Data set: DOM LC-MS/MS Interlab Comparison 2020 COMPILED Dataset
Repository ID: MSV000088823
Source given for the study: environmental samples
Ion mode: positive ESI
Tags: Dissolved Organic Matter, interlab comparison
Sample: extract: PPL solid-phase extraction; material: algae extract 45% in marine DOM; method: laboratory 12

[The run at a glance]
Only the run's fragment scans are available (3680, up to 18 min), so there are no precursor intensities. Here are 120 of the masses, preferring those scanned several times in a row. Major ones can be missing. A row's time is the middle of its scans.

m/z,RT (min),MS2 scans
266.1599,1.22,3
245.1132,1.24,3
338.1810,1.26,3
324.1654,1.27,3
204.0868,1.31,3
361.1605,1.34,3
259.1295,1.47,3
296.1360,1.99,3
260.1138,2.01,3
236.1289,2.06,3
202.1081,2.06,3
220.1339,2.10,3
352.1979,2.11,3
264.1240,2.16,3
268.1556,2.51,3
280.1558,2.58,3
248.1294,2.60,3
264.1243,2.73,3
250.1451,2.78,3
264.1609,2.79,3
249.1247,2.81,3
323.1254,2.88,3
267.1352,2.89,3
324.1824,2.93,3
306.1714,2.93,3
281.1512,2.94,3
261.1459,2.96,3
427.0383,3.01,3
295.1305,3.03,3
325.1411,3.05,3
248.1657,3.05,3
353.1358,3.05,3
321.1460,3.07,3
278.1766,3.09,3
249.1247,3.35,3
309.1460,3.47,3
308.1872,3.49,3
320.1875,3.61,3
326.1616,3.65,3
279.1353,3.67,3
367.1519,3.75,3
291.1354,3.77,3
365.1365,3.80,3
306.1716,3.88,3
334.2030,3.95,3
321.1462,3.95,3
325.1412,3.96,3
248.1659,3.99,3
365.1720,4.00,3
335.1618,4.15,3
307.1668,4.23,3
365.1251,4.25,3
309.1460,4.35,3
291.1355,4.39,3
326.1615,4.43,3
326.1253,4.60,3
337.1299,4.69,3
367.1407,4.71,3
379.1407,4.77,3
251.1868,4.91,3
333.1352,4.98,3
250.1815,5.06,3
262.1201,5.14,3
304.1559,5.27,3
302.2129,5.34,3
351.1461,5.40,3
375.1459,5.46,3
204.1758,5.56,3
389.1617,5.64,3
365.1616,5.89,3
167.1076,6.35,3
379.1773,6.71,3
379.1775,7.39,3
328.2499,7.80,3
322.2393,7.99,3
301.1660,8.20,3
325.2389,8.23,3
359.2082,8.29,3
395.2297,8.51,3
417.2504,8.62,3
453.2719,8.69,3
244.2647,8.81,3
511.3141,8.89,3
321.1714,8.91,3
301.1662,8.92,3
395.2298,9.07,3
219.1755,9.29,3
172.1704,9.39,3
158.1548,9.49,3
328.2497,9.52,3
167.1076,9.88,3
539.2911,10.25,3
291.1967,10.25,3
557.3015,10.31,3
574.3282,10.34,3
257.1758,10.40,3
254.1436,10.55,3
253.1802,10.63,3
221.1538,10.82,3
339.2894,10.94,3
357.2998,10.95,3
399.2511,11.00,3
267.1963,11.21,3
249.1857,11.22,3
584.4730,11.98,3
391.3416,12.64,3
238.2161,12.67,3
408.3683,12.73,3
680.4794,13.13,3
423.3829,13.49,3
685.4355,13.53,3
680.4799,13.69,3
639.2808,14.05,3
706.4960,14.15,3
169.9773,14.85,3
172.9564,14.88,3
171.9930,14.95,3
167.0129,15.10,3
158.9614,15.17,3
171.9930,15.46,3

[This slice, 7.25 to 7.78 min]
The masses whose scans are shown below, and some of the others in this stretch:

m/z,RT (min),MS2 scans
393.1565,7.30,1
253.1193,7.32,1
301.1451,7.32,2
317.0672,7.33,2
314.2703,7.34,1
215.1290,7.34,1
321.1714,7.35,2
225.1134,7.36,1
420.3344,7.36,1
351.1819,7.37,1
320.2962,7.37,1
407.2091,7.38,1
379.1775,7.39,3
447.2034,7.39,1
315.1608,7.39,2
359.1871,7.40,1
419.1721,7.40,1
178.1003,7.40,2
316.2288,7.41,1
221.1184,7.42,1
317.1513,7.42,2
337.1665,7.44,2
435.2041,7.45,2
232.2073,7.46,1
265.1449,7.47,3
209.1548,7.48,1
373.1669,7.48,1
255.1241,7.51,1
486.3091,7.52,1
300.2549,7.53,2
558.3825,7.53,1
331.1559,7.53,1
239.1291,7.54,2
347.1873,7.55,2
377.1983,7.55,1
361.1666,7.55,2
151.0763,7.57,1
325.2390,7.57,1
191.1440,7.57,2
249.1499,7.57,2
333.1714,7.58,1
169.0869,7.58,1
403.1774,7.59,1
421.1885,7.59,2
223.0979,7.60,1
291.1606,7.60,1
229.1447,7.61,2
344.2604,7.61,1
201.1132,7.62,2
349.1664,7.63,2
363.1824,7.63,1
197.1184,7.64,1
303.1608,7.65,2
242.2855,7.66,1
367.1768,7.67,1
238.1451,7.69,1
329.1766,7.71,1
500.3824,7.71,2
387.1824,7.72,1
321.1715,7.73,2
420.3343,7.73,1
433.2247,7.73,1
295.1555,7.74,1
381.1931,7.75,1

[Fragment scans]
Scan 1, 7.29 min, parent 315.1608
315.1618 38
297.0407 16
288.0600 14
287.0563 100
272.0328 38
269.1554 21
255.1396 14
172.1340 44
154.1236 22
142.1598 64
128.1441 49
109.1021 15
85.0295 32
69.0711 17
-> Best ion formula, uncertain: C19H23O4+. Some main peaks are unassigned, so the spectrum may be mixed.

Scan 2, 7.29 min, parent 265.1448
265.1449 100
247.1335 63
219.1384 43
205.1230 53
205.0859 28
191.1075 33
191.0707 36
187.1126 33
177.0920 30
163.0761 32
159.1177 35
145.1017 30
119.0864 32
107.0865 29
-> Ion formula C15H21O4+; adduct and structure open.
Peak assignments:
- m/z 107.0865 C8H11+
- m/z 119.0864 C9H11+
- m/z 145.1017 C11H13+
- m/z 159.1177 C12H15+
- m/z 163.0761 C10H11O2+
- m/z 177.0920 C11H13O2+ loss of C4H8O2
- m/z 187.1126 C13H15O+ loss of C2H6O3
- m/z 191.0707 C11H11O3+ loss of C4H10O
- m/z 191.1075 C12H15O2+ loss of C3H6O2
- m/z 205.0859 C12H13O3+ loss of C3H8O
- m/z 205.1230 C13H17O2+ loss of C2H4O2
- m/z 219.1384 C14H19O2+ loss of CH2O2
- m/z 247.1335 C15H19O3+ loss of H2O
- m/z 265.1449 C15H21O4+ precursor

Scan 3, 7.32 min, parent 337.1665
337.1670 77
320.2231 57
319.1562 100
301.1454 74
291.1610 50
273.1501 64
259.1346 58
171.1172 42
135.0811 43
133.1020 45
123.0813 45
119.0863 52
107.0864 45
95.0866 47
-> Likely formula C18H24O6 ([M+H]+, ion C18H25O6+).
Peak assignments:
- m/z 95.0866 C7H11+
- m/z 107.0864 C8H11+
- m/z 119.0863 C9H11+
- m/z 171.1172 C13H15+
- m/z 259.1346 C16H19O3+ loss of C2H6O3
- m/z 273.1501 C17H21O3+ loss of CH2O2 + H2O
- m/z 291.1610 C17H23O4+ loss of CH2O2
- m/z 301.1454 C18H21O4+ loss of 2 H2O
- m/z 319.1562 C18H23O5+ loss of H2O
- m/z 337.1670 C18H25O6+ precursor

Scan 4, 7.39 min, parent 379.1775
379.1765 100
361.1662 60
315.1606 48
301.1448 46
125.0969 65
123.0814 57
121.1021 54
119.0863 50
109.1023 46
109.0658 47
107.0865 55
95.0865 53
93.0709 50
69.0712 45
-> Likely formula C20H26O7 ([M+H]+, ion C20H27O7+).
Peak assignments:
- m/z 69.0712 C5H9+
- m/z 93.0709 C7H9+
- m/z 95.0865 C7H11+
- m/z 107.0865 C8H11+
- m/z 109.0658 C7H9O+
- m/z 109.1023 C8H13+
- m/z 119.0863 C9H11+
- m/z 125.0969 C8H13O+
- m/z 301.1448 C18H21O4+ loss of C2H6O3
- m/z 315.1606 C19H23O4+ loss of CH2O2 + H2O
- m/z 361.1662 C20H25O6+ loss of H2O
- m/z 379.1765 C20H27O7+ precursor

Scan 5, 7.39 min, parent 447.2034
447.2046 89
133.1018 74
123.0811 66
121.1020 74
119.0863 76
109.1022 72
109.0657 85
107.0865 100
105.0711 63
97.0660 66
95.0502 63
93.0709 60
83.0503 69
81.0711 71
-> Ion formula C24H31O8+; adduct and structure open.
Peak assignments:
- m/z 81.0711 C6H9+
- m/z 83.0503 C5H7O+
- m/z 93.0709 C7H9+
- m/z 95.0502 C6H7O+
- m/z 97.0660 C6H9O+
- m/z 105.0711 C8H9+
- m/z 107.0865 C8H11+
- m/z 109.0657 C7H9O+
- m/z 109.1022 C8H13+
- m/z 119.0863 C9H11+
- m/z 447.2046 C24H31O8+ precursor

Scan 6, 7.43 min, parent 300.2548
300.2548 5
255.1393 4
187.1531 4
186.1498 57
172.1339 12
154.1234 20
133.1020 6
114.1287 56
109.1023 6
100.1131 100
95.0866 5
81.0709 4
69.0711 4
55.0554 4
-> Ion formula C17H34NO3+; adduct and structure open.
Peak assignments:
- m/z 55.0554 C4H7+
- m/z 69.0711 C5H9+
- m/z 81.0709 C6H9+
- m/z 95.0866 C7H11+
- m/z 100.1131 C6H14N+
- m/z 109.1023 C8H13+
- m/z 114.1287 C7H16N+
- m/z 154.1234 C9H16NO+
- m/z 172.1339 C9H18NO2+
- m/z 186.1498 C10H20NO2+
- m/z 300.2548 C17H34NO3+ precursor

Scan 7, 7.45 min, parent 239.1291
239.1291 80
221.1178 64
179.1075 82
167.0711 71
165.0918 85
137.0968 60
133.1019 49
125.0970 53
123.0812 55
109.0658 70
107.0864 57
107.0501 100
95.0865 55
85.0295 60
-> Ion formula C13H19O4+; adduct and structure open.
Peak assignments:
- m/z 85.0295 C4H5O2+
- m/z 95.0865 C7H11+
- m/z 107.0501 C7H7O+
- m/z 107.0864 C8H11+
- m/z 109.0658 C7H9O+
- m/z 125.0970 C8H13O+
- m/z 137.0968 C9H13O+
- m/z 165.0918 C10H13O2+ loss of C3H6O2
- m/z 167.0711 C9H11O3+ loss of C4H8O
- m/z 179.1075 C11H15O2+ loss of C2H4O2
- m/z 221.1178 C13H17O3+ loss of H2O
- m/z 239.1291 C13H19O4+ precursor

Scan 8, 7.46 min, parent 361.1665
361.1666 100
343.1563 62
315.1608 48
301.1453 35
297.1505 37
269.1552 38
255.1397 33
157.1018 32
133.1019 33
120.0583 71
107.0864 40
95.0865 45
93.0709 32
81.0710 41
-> Likely formula C20H24O6 ([M+H]+, ion C20H25O6+).
Peak assignments:
- m/z 81.0710 C6H9+
- m/z 93.0709 C7H9+
- m/z 95.0865 C7H11+
- m/z 107.0864 C8H11+
- m/z 120.0583 C8H8O+•
- m/z 157.1018 C12H13+
- m/z 255.1397 C17H19O2+
- m/z 269.1552 C18H21O2+ loss of C2H4O4
- m/z 297.1505 C19H21O3+ loss of CH2O2 + H2O
- m/z 301.1453 C18H21O4+ loss of C2H4O2
- m/z 315.1608 C19H23O4+ loss of CH2O2
- m/z 343.1563 C20H23O5+ loss of H2O
- m/z 361.1666 C20H25O6+ precursor

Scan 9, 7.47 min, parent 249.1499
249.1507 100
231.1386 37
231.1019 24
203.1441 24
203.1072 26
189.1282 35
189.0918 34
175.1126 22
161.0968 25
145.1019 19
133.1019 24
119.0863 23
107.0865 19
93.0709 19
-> Likely formula C15H20O3 ([M+H]+, ion C15H21O3+).
Peak assignments:
- m/z 93.0709 C7H9+
- m/z 107.0865 C8H11+
- m/z 119.0863 C9H11+
- m/z 145.1019 C11H13+
- m/z 161.0968 C11H13O+ loss of C4H8O2
- m/z 175.1126 C12H15O+ loss of C3H6O2
- m/z 189.0918 C12H13O2+ loss of C3H8O
- m/z 189.1282 C13H17O+ loss of C2H4O2
- m/z 203.1072 C13H15O2+ loss of C2H6O
- m/z 203.1441 C14H19O+ loss of CH2O2
- m/z 231.1386 C15H19O2+ loss of H2O
- m/z 249.1507 C15H21O3+ precursor

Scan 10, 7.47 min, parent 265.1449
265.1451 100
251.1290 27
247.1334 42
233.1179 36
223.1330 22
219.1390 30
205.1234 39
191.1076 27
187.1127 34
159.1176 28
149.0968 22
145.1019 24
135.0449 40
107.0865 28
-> Ion formula C15H21O4+; adduct and structure open.
Peak assignments:
- m/z 107.0865 C8H11+
- m/z 135.0449 C8H7O2+
- m/z 145.1019 C11H13+
- m/z 149.0968 C10H13O+
- m/z 159.1176 C12H15+
- m/z 187.1127 C13H15O+ loss of C2H6O3
- m/z 191.1076 C12H15O2+ loss of C3H6O2
- m/z 205.1234 C13H17O2+ loss of C2H4O2
- m/z 219.1390 C14H19O2+ loss of CH2O2
- m/z 223.1330 C13H19O3+ loss of C2H2O
- m/z 233.1179 C14H17O3+ loss of CH4O
- m/z 247.1334 C15H19O3+ loss of H2O
- m/z 251.1290 C14H19O4+ loss of CH2
- m/z 265.1451 C15H21O4+ precursor

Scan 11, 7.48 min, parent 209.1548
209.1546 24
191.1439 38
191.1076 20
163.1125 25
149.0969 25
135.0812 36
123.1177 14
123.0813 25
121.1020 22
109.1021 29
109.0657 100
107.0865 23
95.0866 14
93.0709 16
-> Ion formula C13H21O2+; adduct and structure open.
Peak assignments:
- m/z 93.0709 C7H9+
- m/z 95.0866 C7H11+
- m/z 107.0865 C8H11+
- m/z 109.0657 C7H9O+
- m/z 109.1021 C8H13+
- m/z 123.1177 C9H15+ loss of C4H6O2
- m/z 149.0969 C10H13O+ loss of C3H8O
- m/z 163.1125 C11H15O+ loss of C2H6O
- m/z 191.1439 C13H19O+ loss of H2O
- m/z 209.1546 C13H21O2+ precursor

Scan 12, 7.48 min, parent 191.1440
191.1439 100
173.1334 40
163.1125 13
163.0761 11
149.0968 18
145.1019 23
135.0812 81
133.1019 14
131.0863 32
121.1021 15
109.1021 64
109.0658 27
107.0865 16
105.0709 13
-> Ion formula C13H19O+; adduct and structure open.
Peak assignments:
- m/z 105.0709 C8H9+ loss of C5H10O
- m/z 107.0865 C8H11+ loss of C5H8O
- m/z 109.0658 C7H9O+ loss of C6H10
- m/z 109.1021 C8H13+ loss of C5H6O
- m/z 131.0863 C10H11+ loss of C3H8O
- m/z 145.1019 C11H13+ loss of C2H6O
- m/z 149.0968 C10H13O+ loss of C3H6
- m/z 163.1125 C11H15O+ loss of C2H4
- m/z 173.1334 C13H17+ loss of H2O
- m/z 191.1439 C13H19O+ precursor

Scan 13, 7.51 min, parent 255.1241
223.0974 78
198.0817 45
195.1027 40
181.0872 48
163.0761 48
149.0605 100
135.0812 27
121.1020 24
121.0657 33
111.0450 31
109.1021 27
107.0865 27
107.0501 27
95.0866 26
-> Likely formula C13H18O5 ([M+H]+, ion C13H19O5+).
Peak assignments:
- m/z 95.0866 C7H11+
- m/z 107.0501 C7H7O+
- m/z 107.0865 C8H11+
- m/z 109.1021 C8H13+
- m/z 111.0450 C6H7O2+
- m/z 121.0657 C8H9O+
- m/z 149.0605 C9H9O2+
- m/z 163.0761 C10H11O2+ loss of C3H8O3
- m/z 181.0872 C10H13O3+ loss of C3H6O2
- m/z 195.1027 C11H15O3+ loss of C2H4O2
- m/z 223.0974 C12H15O4+ loss of CH4O

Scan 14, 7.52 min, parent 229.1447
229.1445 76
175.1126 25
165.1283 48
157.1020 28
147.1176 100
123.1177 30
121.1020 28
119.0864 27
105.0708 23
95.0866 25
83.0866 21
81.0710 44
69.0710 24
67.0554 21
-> Tentative: FA 12:2;O2 (C12H20O4, [M+H]+). Only the carbons, unsaturation and extra oxygens of the chain are known.
Peak assignments:
- m/z 67.0554 C5H7+
- m/z 69.0710 C5H9+
- m/z 81.0710 C6H9+
- m/z 83.0866 C6H11+
- m/z 95.0866 C7H11+
- m/z 105.0708 C8H9+
- m/z 119.0864 C9H11+
- m/z 123.1177 C9H15+
- m/z 147.1176 C11H15+
- m/z 157.1020 C12H13+
- m/z 165.1283 C11H17O+ loss of CH2O2 + H2O
- m/z 175.1126 C12H15O+ loss of 3 H2O
- m/z 229.1445 C12H21O4+ precursor

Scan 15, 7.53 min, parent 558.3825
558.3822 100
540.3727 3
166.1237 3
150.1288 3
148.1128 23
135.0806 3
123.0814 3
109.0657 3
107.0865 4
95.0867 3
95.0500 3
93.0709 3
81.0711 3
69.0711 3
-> Precursor ion composition C33H52NO6+; no structure assigned.
Peak assignments:
- m/z 69.0711 C5H9+
- m/z 81.0711 C6H9+
- m/z 93.0709 C7H9+
- m/z 95.0500 C6H7O+
- m/z 95.0867 C7H11+
- m/z 107.0865 C8H11+
- m/z 109.0657 C7H9O+
- m/z 148.1128 C10H14N+
- m/z 150.1288 C10H16N+
- m/z 166.1237 C10H16NO+
- m/z 540.3727 C33H50NO5+ loss of H2O
- m/z 558.3822 C33H52NO6+ precursor

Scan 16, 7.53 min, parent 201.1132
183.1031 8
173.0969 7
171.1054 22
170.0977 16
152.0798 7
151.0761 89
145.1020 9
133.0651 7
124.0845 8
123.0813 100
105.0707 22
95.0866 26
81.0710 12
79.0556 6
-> Likely formula C10H16O4 ([M+H]+, ion C10H17O4+).
Chance of each structure for C10H16O4 [M+H]+:
- COC(=O)C1C(CC=O)CC(O)C1C: 0.13
- COC(=O)C1CC2CCC1C(O)C2O: 0.05
- 2-(4-methoxycarbonylcyclohexyl)acetic acid, COC(=O)C1CCC(CC(=O)O)CC1: 0.04
- methyl 5-(5-oxooxolan-2-yl)pentanoate, COC(=O)CCCCC1CCC(=O)O1: 0.03
- something else: 0.75
Peak assignments:
- m/z 79.0556 C6H7+
- m/z 81.0710 C6H9+
- m/z 95.0866 C7H11+
- m/z 105.0707 C8H9+
- m/z 133.0651 C9H9O+
- m/z 151.0761 C9H11O2+
- m/z 183.1031 C10H15O3+ loss of H2O

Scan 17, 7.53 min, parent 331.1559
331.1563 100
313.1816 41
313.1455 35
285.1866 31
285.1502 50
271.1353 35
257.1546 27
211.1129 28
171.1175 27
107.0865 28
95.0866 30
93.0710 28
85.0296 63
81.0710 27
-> Ion formula C19H23O5+; adduct and structure open.
Peak assignments:
- m/z 81.0710 C6H9+
- m/z 85.0296 C4H5O2+
- m/z 93.0710 C7H9+
- m/z 95.0866 C7H11+
- m/z 107.0865 C8H11+
- m/z 171.1175 C13H15+
- m/z 211.1129 C15H15O+
- m/z 257.1546 C17H21O2+ loss of C2H2O3
- m/z 271.1353 C17H19O3+ loss of C2H4O2
- m/z 285.1502 C18H21O3+ loss of CH2O2
- m/z 313.1455 C19H21O4+ loss of H2O
- m/z 331.1563 C19H23O5+ precursor

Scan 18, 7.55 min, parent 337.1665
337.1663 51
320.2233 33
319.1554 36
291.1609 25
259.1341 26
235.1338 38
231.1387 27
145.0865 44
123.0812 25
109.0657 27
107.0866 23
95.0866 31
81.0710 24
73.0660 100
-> Likely formula C18H24O6 ([M+H]+, ion C18H25O6+).
Peak assignments:
- m/z 73.0660 C4H9O+
- m/z 81.0710 C6H9+
- m/z 95.0866 C7H11+
- m/z 107.0866 C8H11+
- m/z 109.0657 C7H9O+
- m/z 145.0865 C7H13O3+
- m/z 231.1387 C15H19O2+
- m/z 235.1338 C14H19O3+
- m/z 259.1341 C16H19O3+ loss of C2H6O3
- m/z 291.1609 C17H23O4+ loss of CH2O2
- m/z 319.1554 C18H23O5+ loss of H2O
- m/z 337.1663 C18H25O6+ precursor

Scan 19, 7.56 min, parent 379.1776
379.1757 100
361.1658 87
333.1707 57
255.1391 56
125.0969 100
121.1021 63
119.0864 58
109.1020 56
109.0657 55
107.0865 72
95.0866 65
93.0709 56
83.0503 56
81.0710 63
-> Likely formula C20H26O7 ([M+H]+, ion C20H27O7+).
Peak assignments:
- m/z 81.0710 C6H9+
- m/z 83.0503 C5H7O+
- m/z 93.0709 C7H9+
- m/z 95.0866 C7H11+
- m/z 107.0865 C8H11+
- m/z 109.0657 C7H9O+
- m/z 109.1020 C8H13+
- m/z 119.0864 C9H11+
- m/z 125.0969 C8H13O+
- m/z 255.1391 C17H19O2+
- m/z 333.1707 C19H25O5+ loss of CH2O2
- m/z 361.1658 C20H25O6+ loss of H2O
- m/z 379.1757 C20H27O7+ precursor

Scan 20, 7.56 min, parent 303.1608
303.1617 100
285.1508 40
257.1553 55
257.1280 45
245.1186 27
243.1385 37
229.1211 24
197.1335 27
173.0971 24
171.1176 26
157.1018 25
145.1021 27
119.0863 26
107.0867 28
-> Ion formula C18H23O4+; adduct and structure open.
Peak assignments:
- m/z 107.0867 C8H11+
- m/z 119.0863 C9H11+
- m/z 145.1021 C11H13+
- m/z 157.1018 C12H13+
- m/z 171.1176 C13H15+
- m/z 173.0971 C12H13O+
- m/z 197.1335 C15H17+
- m/z 243.1385 C16H19O2+ loss of C2H4O2
- m/z 245.1186 C15H17O3+ loss of C3H6O
- m/z 257.1553 C17H21O2+ loss of CH2O2
- m/z 285.1508 C18H21O3+ loss of H2O
- m/z 303.1617 C18H23O4+ precursor

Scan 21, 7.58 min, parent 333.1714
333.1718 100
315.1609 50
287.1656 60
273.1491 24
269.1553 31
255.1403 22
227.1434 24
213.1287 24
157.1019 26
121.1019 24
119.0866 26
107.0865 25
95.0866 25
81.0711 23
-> Ion formula C19H25O5+; adduct and structure open.
Peak assignments:
- m/z 81.0711 C6H9+
- m/z 95.0866 C7H11+
- m/z 107.0865 C8H11+
- m/z 119.0866 C9H11+
- m/z 157.1019 C12H13+
- m/z 213.1287 C15H17O+
- m/z 227.1434 C16H19O+
- m/z 255.1403 C17H19O2+ loss of C2H6O3
- m/z 269.1553 C18H21O2+ loss of CH2O2 + H2O
- m/z 273.1491 C17H21O3+ loss of C2H4O2
- m/z 287.1656 C18H23O3+ loss of CH2O2
- m/z 315.1609 C19H23O4+ loss of H2O
- m/z 333.1718 C19H25O5+ precursor

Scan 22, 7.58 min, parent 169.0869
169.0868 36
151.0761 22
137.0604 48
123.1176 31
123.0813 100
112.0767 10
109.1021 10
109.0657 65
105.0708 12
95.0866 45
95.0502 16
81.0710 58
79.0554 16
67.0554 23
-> Ion formula C9H13O3+; adduct and structure open.
Peak assignments:
- m/z 67.0554 C5H7+
- m/z 79.0554 C6H7+ loss of C3H6O3
- m/z 81.0710 C6H9+ loss of C3H4O3
- m/z 95.0502 C6H7O+ loss of C3H6O2
- m/z 95.0866 C7H11+ loss of C2H2O3
- m/z 105.0708 C8H9+ loss of CH2O2 + H2O
- m/z 109.0657 C7H9O+ loss of C2H4O2
- m/z 137.0604 C8H9O2+ loss of CH4O
- m/z 151.0761 C9H11O2+ loss of H2O
- m/z 169.0868 C9H13O3+ precursor

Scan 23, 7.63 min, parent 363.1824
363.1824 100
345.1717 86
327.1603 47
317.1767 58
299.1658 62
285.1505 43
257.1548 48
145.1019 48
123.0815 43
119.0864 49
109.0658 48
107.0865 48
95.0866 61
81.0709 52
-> Likely formula C20H26O6 ([M+H]+, ion C20H27O6+).
Peak assignments:
- m/z 81.0709 C6H9+
- m/z 95.0866 C7H11+
- m/z 107.0865 C8H11+
- m/z 109.0658 C7H9O+
- m/z 119.0864 C9H11+
- m/z 145.1019 C11H13+
- m/z 257.1548 C17H21O2+
- m/z 285.1505 C18H21O3+ loss of C2H6O3
- m/z 299.1658 C19H23O3+ loss of CH2O2 + H2O
- m/z 317.1767 C19H25O4+ loss of CH2O2
- m/z 327.1603 C20H23O4+ loss of 2 H2O
- m/z 345.1717 C20H25O5+ loss of H2O
- m/z 363.1824 C20H27O6+ precursor

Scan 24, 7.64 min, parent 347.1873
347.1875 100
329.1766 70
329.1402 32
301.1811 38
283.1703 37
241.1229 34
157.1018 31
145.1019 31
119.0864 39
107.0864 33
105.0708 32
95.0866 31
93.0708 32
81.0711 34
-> Ion formula C20H27O5+; adduct and structure open.
Peak assignments:
- m/z 81.0711 C6H9+
- m/z 93.0708 C7H9+
- m/z 95.0866 C7H11+
- m/z 105.0708 C8H9+
- m/z 107.0864 C8H11+
- m/z 119.0864 C9H11+
- m/z 145.1019 C11H13+
- m/z 157.1018 C12H13+
- m/z 241.1229 C16H17O2+
- m/z 283.1703 C19H23O2+ loss of CH2O2 + H2O
- m/z 301.1811 C19H25O3+ loss of CH2O2
- m/z 329.1766 C20H25O4+ loss of H2O
- m/z 347.1875 C20H27O5+ precursor

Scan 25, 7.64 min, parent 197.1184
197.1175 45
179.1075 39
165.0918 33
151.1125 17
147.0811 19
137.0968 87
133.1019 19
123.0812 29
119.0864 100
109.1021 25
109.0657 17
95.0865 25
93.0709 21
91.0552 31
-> Ion formula C11H17O3+; adduct and structure open.
Peak assignments:
- m/z 91.0552 C7H7+
- m/z 93.0709 C7H9+
- m/z 95.0865 C7H11+
- m/z 109.0657 C7H9O+ loss of C4H8O2
- m/z 109.1021 C8H13+ loss of C3H4O3
- m/z 119.0864 C9H11+ loss of C2H6O3
- m/z 137.0968 C9H13O+ loss of C2H4O2
- m/z 147.0811 C10H11O+
- m/z 151.1125 C10H15O+ loss of CH2O2
- m/z 165.0918 C10H13O2+ loss of CH4O
- m/z 179.1075 C11H15O2+ loss of H2O
- m/z 197.1175 C11H17O3+ precursor

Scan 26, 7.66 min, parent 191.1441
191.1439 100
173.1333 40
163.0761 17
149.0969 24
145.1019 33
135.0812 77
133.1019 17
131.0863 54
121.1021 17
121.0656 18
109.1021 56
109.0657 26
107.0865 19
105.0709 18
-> Ion formula C13H19O+; adduct and structure open.
Chance of each structure for C13H18O [M+H]+:
- 4-(2,6,6-trimethylcyclohex-2-en-1-ylidene)but-3-en-2-one, CC(=O)C=C=C1C(C)=CCCC1(C)C: 0.16
- 4-(6,6-dimethyl-2-bicyclo[3.1.1]hept-2-enyl)but-3-en-2-one, CC(=O)C=CC1=CCC2CC1C2(C)C: 0.08
- something else: 0.76
Peak assignments:
- m/z 105.0709 C8H9+ loss of C5H10O
- m/z 107.0865 C8H11+ loss of C5H8O
- m/z 109.0657 C7H9O+ loss of C6H10
- m/z 109.1021 C8H13+ loss of C5H6O
- m/z 121.0656 C8H9O+ loss of C5H10
- m/z 131.0863 C10H11+ loss of C3H8O
- m/z 145.1019 C11H13+ loss of C2H6O
- m/z 149.0969 C10H13O+ loss of C3H6
- m/z 173.1333 C13H17+ loss of H2O
- m/z 191.1439 C13H19O+ precursor

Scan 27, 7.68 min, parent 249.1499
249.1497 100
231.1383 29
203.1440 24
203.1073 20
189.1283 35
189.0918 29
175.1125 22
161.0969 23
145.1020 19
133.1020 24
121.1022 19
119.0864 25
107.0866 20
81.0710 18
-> Ion formula C15H21O3+; adduct and structure open.
Peak assignments:
- m/z 81.0710 C6H9+
- m/z 107.0866 C8H11+
- m/z 119.0864 C9H11+
- m/z 145.1020 C11H13+
- m/z 161.0969 C11H13O+ loss of C4H8O2
- m/z 175.1125 C12H15O+ loss of C3H6O2
- m/z 189.0918 C12H13O2+ loss of C3H8O
- m/z 189.1283 C13H17O+ loss of C2H4O2
- m/z 203.1073 C13H15O2+ loss of C2H6O
- m/z 203.1440 C14H19O+ loss of CH2O2
- m/z 231.1383 C15H19O2+ loss of H2O
- m/z 249.1497 C15H21O3+ precursor

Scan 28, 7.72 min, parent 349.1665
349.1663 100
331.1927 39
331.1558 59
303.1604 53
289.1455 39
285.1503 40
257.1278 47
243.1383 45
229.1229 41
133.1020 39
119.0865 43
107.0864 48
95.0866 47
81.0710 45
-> Ion formula C19H25O6+; adduct and structure open.
Peak assignments:
- m/z 81.0710 C6H9+
- m/z 95.0866 C7H11+
- m/z 107.0864 C8H11+
- m/z 119.0865 C9H11+
- m/z 229.1229 C15H17O2+
- m/z 243.1383 C16H19O2+
- m/z 285.1503 C18H21O3+ loss of CH2O2 + H2O
- m/z 289.1455 C17H21O4+ loss of C2H4O2
- m/z 303.1604 C18H23O4+ loss of CH2O2
- m/z 331.1558 C19H23O5+ loss of H2O
- m/z 349.1663 C19H25O6+ precursor

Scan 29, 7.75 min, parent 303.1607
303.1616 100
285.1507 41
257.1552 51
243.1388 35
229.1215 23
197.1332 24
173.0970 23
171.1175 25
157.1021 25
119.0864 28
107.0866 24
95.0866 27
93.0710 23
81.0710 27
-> Ion formula C18H23O4+; adduct and structure open.
Peak assignments:
- m/z 81.0710 C6H9+
- m/z 93.0710 C7H9+
- m/z 95.0866 C7H11+
- m/z 107.0866 C8H11+
- m/z 119.0864 C9H11+
- m/z 157.1021 C12H13+
- m/z 171.1175 C13H15+
- m/z 173.0970 C12H13O+
- m/z 197.1332 C15H17+
- m/z 243.1388 C16H19O2+ loss of C2H4O2
- m/z 257.1552 C17H21O2+ loss of CH2O2
- m/z 285.1507 C18H21O3+ loss of H2O
- m/z 303.1616 C18H23O4+ precursor

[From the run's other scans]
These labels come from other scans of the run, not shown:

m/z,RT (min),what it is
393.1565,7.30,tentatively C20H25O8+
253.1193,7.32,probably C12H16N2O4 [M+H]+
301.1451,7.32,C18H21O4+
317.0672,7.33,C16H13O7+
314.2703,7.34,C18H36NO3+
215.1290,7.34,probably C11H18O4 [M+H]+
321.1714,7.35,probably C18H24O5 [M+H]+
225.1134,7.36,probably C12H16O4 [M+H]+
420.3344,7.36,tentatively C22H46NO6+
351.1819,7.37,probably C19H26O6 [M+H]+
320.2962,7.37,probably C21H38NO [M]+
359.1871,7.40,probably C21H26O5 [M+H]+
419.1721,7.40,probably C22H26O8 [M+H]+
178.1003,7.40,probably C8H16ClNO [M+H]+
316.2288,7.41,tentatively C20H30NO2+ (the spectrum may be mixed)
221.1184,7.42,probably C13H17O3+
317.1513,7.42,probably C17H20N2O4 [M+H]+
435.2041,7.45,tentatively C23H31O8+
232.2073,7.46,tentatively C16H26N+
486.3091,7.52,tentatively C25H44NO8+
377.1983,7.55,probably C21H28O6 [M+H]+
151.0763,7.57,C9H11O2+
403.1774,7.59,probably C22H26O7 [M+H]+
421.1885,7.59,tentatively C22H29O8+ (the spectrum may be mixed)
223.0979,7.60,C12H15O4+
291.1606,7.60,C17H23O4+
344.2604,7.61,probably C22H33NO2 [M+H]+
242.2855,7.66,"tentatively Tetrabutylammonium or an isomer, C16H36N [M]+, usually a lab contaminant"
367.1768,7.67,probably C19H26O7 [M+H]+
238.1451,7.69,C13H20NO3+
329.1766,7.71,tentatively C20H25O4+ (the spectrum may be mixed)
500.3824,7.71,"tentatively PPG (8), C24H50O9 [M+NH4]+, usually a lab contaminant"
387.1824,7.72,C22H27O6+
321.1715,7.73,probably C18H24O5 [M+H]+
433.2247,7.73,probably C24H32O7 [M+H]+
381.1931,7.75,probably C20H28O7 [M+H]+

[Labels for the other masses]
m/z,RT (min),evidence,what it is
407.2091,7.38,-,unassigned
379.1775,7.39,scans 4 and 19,probably C20H26O7 [M+H]+
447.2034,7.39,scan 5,C24H31O8+
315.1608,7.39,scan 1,tentatively C19H23O4+ (the spectrum may be mixed)
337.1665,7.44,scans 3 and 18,probably C18H24O6 [M+H]+
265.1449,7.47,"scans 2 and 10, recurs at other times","C15H21O4+ (perhaps background, or a peak's tail)"
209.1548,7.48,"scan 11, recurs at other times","C13H21O2+ (perhaps background, or a peak's tail)"
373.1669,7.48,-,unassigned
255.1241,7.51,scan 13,probably C13H18O5 [M+H]+
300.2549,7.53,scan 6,C17H34NO3+
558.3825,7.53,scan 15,C33H52NO6+
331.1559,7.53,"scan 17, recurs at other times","C19H23O5+ (perhaps background, or a peak's tail)"
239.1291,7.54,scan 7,C13H19O4+
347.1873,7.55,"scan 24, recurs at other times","C20H27O5+ (perhaps background, or a peak's tail)"
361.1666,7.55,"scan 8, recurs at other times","probably C20H24O6 [M+H]+ (perhaps background, or a peak's tail)"
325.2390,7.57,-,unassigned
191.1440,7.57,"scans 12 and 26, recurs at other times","C13H19O+ (perhaps background, or a peak's tail)"
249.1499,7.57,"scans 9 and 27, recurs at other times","probably C15H20O3 [M+H]+ (perhaps background, or a peak's tail)"
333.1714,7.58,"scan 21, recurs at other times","C19H25O5+ (perhaps background, or a peak's tail)"
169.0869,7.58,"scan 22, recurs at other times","C9H13O3+ (perhaps background, or a peak's tail)"
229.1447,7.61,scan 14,"tentatively FA 12:2;O2 or an isomer, C12H20O4 [M+H]+"
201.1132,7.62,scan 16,probably C10H16O4 [M+H]+
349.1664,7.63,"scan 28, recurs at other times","C19H25O6+ (perhaps background, or a peak's tail)"
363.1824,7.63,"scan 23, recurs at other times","probably C20H26O6 [M+H]+ (perhaps background, or a peak's tail)"
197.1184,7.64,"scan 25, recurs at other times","C11H17O3+ (perhaps background, or a peak's tail)"
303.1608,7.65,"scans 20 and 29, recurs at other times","C18H23O4+ (perhaps background, or a peak's tail)"
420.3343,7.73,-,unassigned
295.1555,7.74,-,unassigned